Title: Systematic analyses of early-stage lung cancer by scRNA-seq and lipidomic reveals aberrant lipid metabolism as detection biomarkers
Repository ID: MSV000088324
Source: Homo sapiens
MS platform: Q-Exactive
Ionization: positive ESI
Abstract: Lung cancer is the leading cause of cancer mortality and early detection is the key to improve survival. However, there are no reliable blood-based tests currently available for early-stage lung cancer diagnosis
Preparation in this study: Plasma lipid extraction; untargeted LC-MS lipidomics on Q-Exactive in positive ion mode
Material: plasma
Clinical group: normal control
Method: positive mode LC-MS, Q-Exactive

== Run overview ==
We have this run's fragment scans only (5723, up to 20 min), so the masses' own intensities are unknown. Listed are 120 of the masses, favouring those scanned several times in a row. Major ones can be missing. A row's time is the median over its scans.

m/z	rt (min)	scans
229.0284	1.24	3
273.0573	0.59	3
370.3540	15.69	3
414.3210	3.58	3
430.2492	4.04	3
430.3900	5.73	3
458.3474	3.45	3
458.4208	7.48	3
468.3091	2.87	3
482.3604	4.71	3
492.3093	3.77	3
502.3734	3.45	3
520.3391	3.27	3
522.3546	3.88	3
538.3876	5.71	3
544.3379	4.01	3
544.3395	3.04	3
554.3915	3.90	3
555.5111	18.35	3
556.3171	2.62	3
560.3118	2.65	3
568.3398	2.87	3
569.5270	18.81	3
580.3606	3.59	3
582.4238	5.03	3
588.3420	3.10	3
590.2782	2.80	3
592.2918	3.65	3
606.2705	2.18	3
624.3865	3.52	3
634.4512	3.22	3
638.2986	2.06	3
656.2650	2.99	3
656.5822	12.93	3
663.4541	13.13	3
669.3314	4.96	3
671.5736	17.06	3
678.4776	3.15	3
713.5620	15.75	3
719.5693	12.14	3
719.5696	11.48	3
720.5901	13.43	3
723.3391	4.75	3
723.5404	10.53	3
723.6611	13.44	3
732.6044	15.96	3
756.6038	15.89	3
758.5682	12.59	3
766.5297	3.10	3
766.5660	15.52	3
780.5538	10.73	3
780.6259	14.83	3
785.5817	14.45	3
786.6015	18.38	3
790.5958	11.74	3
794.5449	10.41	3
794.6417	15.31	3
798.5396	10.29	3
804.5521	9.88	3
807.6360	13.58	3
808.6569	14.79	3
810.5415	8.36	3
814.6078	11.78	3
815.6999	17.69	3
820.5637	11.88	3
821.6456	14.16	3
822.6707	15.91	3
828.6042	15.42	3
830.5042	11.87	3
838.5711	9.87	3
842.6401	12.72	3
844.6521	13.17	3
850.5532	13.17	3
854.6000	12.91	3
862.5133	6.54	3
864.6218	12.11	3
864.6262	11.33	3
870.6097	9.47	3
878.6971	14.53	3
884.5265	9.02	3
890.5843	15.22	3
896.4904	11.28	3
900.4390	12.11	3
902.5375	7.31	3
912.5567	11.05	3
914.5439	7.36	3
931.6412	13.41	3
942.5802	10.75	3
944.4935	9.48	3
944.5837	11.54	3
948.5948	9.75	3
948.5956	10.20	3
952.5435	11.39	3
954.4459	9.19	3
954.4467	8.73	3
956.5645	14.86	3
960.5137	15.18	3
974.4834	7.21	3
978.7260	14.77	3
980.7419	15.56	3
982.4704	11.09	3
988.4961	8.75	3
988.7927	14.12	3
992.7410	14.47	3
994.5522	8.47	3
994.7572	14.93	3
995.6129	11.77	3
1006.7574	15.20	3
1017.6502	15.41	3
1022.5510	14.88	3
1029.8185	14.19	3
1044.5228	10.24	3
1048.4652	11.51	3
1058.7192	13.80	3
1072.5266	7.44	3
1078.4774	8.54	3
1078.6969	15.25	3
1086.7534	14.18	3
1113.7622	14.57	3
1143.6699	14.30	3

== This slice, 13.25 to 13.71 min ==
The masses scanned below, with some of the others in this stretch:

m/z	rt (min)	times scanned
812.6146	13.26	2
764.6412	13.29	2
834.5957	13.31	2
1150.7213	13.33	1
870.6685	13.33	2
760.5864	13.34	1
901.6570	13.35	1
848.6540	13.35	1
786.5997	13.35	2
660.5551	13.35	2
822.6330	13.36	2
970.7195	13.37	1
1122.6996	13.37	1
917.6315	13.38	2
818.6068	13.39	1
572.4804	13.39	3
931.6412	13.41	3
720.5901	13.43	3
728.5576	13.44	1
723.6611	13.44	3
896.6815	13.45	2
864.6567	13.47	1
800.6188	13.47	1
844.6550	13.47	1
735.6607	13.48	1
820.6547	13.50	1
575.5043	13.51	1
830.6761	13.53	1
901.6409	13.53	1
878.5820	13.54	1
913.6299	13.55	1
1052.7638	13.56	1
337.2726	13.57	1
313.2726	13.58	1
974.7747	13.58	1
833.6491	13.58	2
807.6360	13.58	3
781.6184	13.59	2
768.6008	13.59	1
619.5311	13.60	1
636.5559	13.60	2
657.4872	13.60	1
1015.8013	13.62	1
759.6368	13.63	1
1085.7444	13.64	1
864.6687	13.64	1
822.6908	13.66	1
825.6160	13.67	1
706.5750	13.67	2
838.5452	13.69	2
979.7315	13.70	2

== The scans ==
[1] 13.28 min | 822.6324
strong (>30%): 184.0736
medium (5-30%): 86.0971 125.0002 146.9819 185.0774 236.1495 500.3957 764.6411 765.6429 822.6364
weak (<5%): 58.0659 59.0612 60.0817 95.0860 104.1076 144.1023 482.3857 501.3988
Probably PC O-40:5, C48H88NO7P, as [M+H]+. Confidence 0.85.
Peak formulas, by exact mass:
  60.0817 C3H10N+
  86.0971 C5H12N+
  104.1076 C5H14NO+
  125.0002 C2H6O4P+
  822.6364 precursor

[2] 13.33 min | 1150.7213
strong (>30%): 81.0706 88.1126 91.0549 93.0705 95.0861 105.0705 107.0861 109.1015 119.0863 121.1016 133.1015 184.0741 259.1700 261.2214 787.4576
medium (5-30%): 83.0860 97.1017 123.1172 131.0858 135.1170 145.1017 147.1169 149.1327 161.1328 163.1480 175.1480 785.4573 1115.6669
Fragments with one fitting formula: 161.1328 C12H17+, 149.1327 C11H17+, 147.1169 C11H15+, 145.1017 C11H13+, 135.1170 C10H15+, 133.1015 C10H13+, 131.0858 C10H11+, 123.1172 C9H15+, 121.1016 C9H13+, 119.0863 C9H11+, 109.1015 C8H13+, 107.0861 C8H11+, 105.0705 C8H9+, 97.1017 C7H13+, 95.0861 C7H11+, 93.0705 C7H9+, 91.0549 C7H7+, 88.1126 C5H14N+, 83.0860 C6H11+, 81.0706 C6H9+. Often a marker: 91.0549 (benzyl or tropylium); isomers are possible. No confident formula. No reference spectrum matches.

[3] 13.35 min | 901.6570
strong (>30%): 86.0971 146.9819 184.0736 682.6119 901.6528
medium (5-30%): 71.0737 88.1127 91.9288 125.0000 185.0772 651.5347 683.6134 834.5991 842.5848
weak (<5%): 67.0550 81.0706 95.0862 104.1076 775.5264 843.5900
Fragments with one fitting formula: 88.1127 C5H14N+, 86.0971 C5H12N+. No confident formula. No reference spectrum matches.

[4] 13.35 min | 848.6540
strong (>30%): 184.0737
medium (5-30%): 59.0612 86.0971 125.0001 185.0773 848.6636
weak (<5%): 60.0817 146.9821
Ion C50H91NO7P+, likely [M+H]+ of C50H90NO7P; structure open. Confidence 0.87.
Peak formulas, by exact mass:
  60.0817 C3H10N+
  86.0971 C5H12N+
  125.0001 C2H6O4P+
  848.6636 precursor

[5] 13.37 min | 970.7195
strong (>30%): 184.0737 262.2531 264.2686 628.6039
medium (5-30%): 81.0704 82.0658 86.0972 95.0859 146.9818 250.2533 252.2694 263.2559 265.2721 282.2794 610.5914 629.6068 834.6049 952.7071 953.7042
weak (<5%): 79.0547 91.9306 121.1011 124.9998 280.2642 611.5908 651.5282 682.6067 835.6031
Fragments with one fitting formula: 95.0859 C7H11+, 86.0972 C5H12N+, 82.0658 C5H8N+, 81.0704 C6H9+. No confident formula. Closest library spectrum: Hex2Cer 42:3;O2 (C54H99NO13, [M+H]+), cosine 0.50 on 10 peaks; too weak to name it.

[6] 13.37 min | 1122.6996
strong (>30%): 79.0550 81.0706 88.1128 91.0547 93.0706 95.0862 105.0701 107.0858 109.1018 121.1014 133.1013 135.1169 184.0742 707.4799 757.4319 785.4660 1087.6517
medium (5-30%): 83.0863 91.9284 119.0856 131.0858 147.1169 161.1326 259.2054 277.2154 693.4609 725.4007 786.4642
Fragments with one fitting formula: 161.1326 C12H17+, 147.1169 C11H15+, 135.1169 C10H15+, 133.1013 C10H13+, 131.0858 C10H11+, 121.1014 C9H13+, 119.0856 C9H11+, 109.1018 C8H13+, 107.0858 C8H11+, 105.0701 C8H9+, 95.0862 C7H11+, 93.0706 C7H9+, 91.0547 C7H7+, 88.1128 C5H14N+, 83.0863 C6H11+, 81.0706 C6H9+, 79.0550 C6H7+. Often a marker: 91.0547 (benzyl or tropylium); isomers are possible. No confident formula. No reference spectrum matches.

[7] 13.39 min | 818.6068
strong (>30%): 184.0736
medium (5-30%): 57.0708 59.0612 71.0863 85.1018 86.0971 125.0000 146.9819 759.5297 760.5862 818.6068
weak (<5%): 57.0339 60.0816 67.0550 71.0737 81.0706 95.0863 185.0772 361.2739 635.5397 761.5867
Tentatively the lipid PC O-40:7 (C48H84NO7P, [M+H]+). This scan alone may not settle the call. Confidence 0.69.
Peak formulas, by exact mass:
  57.0708 C4H9+
  71.0863 C5H11+
  85.1018 C6H13+
  86.0971 C5H12N+
  125.0000 C2H6O4P+
  818.6068 precursor

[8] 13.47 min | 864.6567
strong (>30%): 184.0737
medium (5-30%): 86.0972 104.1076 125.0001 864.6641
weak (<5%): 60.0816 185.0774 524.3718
Fragments with one fitting formula: 104.1076 C5H14NO+, 86.0972 C5H12N+. Often a marker: 104.1076 (choline); isomers are possible. No confident formula. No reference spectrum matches.

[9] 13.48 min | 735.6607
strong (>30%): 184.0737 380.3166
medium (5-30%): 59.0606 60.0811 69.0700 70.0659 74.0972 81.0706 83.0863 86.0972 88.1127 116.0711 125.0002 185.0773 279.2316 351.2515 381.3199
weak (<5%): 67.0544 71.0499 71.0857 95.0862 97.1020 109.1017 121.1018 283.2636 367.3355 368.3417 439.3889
Fragments with one fitting formula: 116.0711 C5H10NO2+, 88.1127 C5H14N+, 86.0972 C5H12N+, 83.0863 C6H11+, 81.0706 C6H9+, 74.0972 C4H12N+, 70.0659 C4H8N+, 69.0700 C5H9+, 60.0811 C3H10N+, 59.0606 C2H7N2+. No confident formula. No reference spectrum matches.

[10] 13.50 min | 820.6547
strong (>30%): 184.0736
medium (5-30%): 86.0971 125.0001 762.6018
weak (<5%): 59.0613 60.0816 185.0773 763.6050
Best ion formula, uncertain: C47H92NNaO6P+. This ion alone may not settle the call. Confidence 0.65.
Peak formulas, by exact mass:
  86.0971 C5H12N+

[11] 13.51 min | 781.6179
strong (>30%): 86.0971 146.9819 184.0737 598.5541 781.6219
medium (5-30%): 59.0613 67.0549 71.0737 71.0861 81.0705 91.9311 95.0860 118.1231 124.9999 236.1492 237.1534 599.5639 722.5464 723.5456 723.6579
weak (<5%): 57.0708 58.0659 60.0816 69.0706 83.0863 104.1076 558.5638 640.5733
Best ion formula, uncertain: C43H87N2NaO6P+. Confidence 0.75.
Peak formulas, by exact mass:
  59.0613 C2H7N2+
  60.0816 C3H10N+
  67.0549 C5H7+
  69.0706 C5H9+
  71.0861 C5H11+
  81.0705 C6H9+
  83.0863 C6H11+
  86.0971 C5H12N+
  95.0860 C7H11+
  118.1231 C6H16NO+
  146.9819 C2H5NaO4P+
  722.5464 C40H78NNaO6P+ loss of C3H9N
  723.5456 C39H77N2NaO6P+ loss of C4H10
  781.6219 precursor

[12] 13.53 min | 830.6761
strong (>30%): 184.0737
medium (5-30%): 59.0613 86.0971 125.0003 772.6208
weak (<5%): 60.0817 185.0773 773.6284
Fragments with one fitting formula: 86.0971 C5H12N+, 59.0613 C2H7N2+. No confident formula. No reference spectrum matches.

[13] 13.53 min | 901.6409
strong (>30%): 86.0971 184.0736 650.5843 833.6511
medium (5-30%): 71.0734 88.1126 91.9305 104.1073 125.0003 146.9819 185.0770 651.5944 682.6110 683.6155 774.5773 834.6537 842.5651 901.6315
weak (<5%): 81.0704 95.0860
Fragments with one fitting formula: 104.1073 C5H14NO+, 88.1126 C5H14N+, 86.0971 C5H12N+. No confident formula. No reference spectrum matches.

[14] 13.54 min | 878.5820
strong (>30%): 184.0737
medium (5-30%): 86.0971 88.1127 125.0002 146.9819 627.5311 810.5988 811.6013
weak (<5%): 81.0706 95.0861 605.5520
Best ion formula, uncertain: C47H86NNaO10P+. This ion alone may not settle the call. Confidence 0.71.
Peak formulas, by exact mass:
  86.0971 C5H12N+
  88.1127 C5H14N+
  146.9819 C2H5NaO4P+

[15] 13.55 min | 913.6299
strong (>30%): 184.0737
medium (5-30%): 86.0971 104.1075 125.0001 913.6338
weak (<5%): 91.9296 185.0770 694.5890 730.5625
Fragments with one fitting formula: 104.1075 C5H14NO+, 86.0971 C5H12N+. No confident formula. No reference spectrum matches.

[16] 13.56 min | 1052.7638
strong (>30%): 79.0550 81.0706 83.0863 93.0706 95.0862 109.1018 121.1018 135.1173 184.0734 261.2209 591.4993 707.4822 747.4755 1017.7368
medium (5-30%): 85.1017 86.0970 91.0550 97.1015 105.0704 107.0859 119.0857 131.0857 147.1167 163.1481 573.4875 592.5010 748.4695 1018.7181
Fragments with one fitting formula: 135.1173 C10H15+, 131.0857 C10H11+, 121.1018 C9H13+, 119.0857 C9H11+, 109.1018 C8H13+, 107.0859 C8H11+, 105.0704 C8H9+, 97.1015 C7H13+, 95.0862 C7H11+, 93.0706 C7H9+, 91.0550 C7H7+, 86.0970 C5H12N+, 85.1017 C6H13+, 83.0863 C6H11+, 81.0706 C6H9+, 79.0550 C6H7+. Often a marker: 91.0550 (benzyl or tropylium); isomers are possible. No confident formula. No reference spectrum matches.

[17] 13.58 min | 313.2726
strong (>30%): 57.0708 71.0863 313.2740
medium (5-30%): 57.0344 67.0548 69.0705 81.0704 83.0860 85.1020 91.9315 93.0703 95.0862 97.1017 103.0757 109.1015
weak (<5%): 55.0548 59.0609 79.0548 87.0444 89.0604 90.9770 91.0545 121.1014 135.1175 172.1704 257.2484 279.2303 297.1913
Tentatively the lipid MG 16:0 (C19H38O4, [M+H-H2O]+). Confidence 0.53.
Peak formulas, by exact mass:
  55.0548 C4H7+
  57.0344 C3H5O+
  57.0708 C4H9+
  67.0548 C5H7+
  69.0705 C5H9+
  71.0863 C5H11+
  79.0548 C6H7+
  81.0704 C6H9+
  83.0860 C6H11+
  85.1020 C6H13+
  87.0444 C4H7O2+
  91.0545 C7H7+
  93.0703 C7H9+
  95.0862 C7H11+
  97.1017 C7H13+
  103.0757 C5H11O2+
  109.1015 C8H13+
  121.1014 C9H13+
  135.1175 C10H15+
  257.2484 C16H33O2+ loss of C3H4O
  313.2740 precursor

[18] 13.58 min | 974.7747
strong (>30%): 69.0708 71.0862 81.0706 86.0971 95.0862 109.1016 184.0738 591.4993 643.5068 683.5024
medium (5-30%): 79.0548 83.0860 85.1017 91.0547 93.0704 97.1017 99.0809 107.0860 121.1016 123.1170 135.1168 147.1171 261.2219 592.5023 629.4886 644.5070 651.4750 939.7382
Neutral losses: H2O + NH3 to 939.7382. Fragments with one fitting formula: 147.1171 C11H15+, 135.1168 C10H15+, 123.1170 C9H15+, 121.1016 C9H13+, 109.1016 C8H13+, 107.0860 C8H11+, 97.1017 C7H13+, 95.0862 C7H11+, 93.0704 C7H9+, 91.0547 C7H7+, 86.0971 C5H12N+, 85.1017 C6H13+, 83.0860 C6H11+, 81.0706 C6H9+, 79.0548 C6H7+, 71.0862 C5H11+, 69.0708 C5H9+. Often a marker: 91.0547 (benzyl or tropylium); isomers are possible. No confident formula. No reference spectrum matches.

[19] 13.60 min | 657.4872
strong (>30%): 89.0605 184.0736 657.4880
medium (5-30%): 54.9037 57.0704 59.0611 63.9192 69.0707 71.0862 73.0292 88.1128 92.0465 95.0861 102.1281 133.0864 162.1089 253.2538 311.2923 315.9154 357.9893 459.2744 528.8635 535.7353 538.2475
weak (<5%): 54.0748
Fragments with one fitting formula: 102.1281 C6H16N+, 95.0861 C7H11+, 89.0605 C4H9O2+, 88.1128 C5H14N+, 73.0292 C3H5O2+, 71.0862 C5H11+, 69.0707 C5H9+, 59.0611 C2H7N2+, 57.0704 C4H9+. Often a marker: 89.0605 (polyethylene glycol unit); isomers are possible. No confident formula. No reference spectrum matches.

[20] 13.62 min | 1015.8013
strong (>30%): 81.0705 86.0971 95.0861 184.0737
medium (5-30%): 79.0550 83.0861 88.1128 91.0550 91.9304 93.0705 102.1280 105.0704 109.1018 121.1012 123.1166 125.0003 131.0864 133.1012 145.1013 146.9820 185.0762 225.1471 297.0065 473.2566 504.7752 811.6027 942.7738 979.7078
Fragments with one fitting formula: 145.1013 C11H13+, 133.1012 C10H13+, 131.0864 C10H11+, 123.1166 C9H15+, 121.1012 C9H13+, 109.1018 C8H13+, 105.0704 C8H9+, 102.1280 C6H16N+, 95.0861 C7H11+, 93.0705 C7H9+, 91.0550 C7H7+, 88.1128 C5H14N+, 86.0971 C5H12N+, 83.0861 C6H11+, 81.0705 C6H9+, 79.0550 C6H7+. No confident formula. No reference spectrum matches.

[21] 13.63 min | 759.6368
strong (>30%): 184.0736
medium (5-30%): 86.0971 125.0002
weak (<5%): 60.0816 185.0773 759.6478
Fragments are those of a sphingomyelin. Mass fits SM 38:1;O2, C43H87N2O6P, as [M+H]+.
Peak formulas, by exact mass:
  86.0971 C5H12N+
  125.0002 C2H6O4P+
  759.6478 precursor

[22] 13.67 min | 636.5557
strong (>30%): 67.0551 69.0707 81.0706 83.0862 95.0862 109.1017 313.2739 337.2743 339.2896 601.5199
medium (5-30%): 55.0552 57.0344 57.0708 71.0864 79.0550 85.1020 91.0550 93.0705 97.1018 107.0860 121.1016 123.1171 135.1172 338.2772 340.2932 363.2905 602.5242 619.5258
diacylglycerol; DG 18:1_18:2; C39H70O5; [M+NH4]+. Double-bond positions are not determined.
Peak formulas, by exact mass:
  55.0552 C4H7+
  57.0344 C3H5O+
  57.0708 C4H9+
  67.0551 C5H7+
  69.0707 C5H9+
  71.0864 C5H11+
  79.0550 C6H7+
  81.0706 C6H9+
  83.0862 C6H11+
  85.1020 C6H13+
  91.0550 C7H7+
  93.0705 C7H9+
  95.0862 C7H11+
  97.1018 C7H13+
  107.0860 C8H11+
  109.1017 C8H13+
  121.1016 C9H13+
  123.1171 C9H15+
  135.1172 C10H15+
  313.2739 C19H37O3+
  337.2743 C21H37O3+
  339.2896 C21H39O3+
  363.2905 C23H39O3+
  601.5199 C39H69O4+ loss of H2O + NH3

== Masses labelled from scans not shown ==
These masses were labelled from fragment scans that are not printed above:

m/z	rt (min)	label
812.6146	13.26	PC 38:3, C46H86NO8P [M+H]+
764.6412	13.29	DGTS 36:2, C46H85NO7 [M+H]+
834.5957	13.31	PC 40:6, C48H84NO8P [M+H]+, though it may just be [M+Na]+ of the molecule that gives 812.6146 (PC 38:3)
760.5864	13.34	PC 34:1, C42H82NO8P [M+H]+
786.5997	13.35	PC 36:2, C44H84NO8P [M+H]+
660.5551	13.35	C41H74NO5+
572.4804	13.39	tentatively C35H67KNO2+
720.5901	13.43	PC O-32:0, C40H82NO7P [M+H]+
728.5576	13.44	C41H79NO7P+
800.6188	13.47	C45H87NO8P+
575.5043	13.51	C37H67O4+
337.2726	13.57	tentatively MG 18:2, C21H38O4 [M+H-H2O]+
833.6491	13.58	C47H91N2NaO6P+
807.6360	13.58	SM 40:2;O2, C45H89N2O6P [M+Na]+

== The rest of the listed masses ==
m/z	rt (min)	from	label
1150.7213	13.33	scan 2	not assigned
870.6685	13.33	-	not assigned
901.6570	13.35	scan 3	not assigned
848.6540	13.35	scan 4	probably C50H90NO7P [M+H]+
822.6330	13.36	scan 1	likely PC O-40:5, C48H88NO7P [M+H]+
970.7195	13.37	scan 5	not assigned
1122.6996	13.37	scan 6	not assigned
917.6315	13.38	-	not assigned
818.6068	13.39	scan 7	tentatively PC O-40:7, C48H84NO7P [M+H]+
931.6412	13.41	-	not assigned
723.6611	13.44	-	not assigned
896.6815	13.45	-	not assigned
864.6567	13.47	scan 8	not assigned
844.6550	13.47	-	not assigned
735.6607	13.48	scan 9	not assigned
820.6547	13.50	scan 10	tentatively C47H92NNaO6P+
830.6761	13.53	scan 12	not assigned
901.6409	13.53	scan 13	not assigned
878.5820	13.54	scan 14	tentatively C47H86NNaO10P+
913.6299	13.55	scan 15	not assigned
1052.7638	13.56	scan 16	not assigned
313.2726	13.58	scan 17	tentatively MG 16:0, C19H38O4 [M+H-H2O]+
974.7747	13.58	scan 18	not assigned
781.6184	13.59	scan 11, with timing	probably [M+Na]+ of the molecule that gives 759.6368 (SM 38:1;O2)
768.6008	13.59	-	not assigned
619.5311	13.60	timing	probably [M+H]+ of the molecule that gives 636.5559 (DG 18:1_18:2)
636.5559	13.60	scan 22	DG 18:1_18:2, C39H70O5 [M+NH4]+
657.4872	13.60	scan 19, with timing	probably [M+K]+ of the molecule that gives 636.5559 (DG 18:1_18:2)
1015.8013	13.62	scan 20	not assigned
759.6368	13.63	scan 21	SM 38:1;O2, C43H87N2O6P [M+H]+
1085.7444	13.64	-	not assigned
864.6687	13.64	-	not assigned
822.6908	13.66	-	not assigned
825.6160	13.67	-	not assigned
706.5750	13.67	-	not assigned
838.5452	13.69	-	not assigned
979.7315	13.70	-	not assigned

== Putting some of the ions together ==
- At 13.60 min, 3 masses probably come from one molecule, DG 18:1_18:2 (C39H70O5): 636.5559 [M+NH4]+, 619.5311 [M+H]+ and 657.4872 [M+K]+.
- At 13.63 min, 2 masses probably come from one molecule, SM 38:1;O2 (C43H87N2O6P): 759.6368 [M+H]+ and 781.6184 [M+Na]+.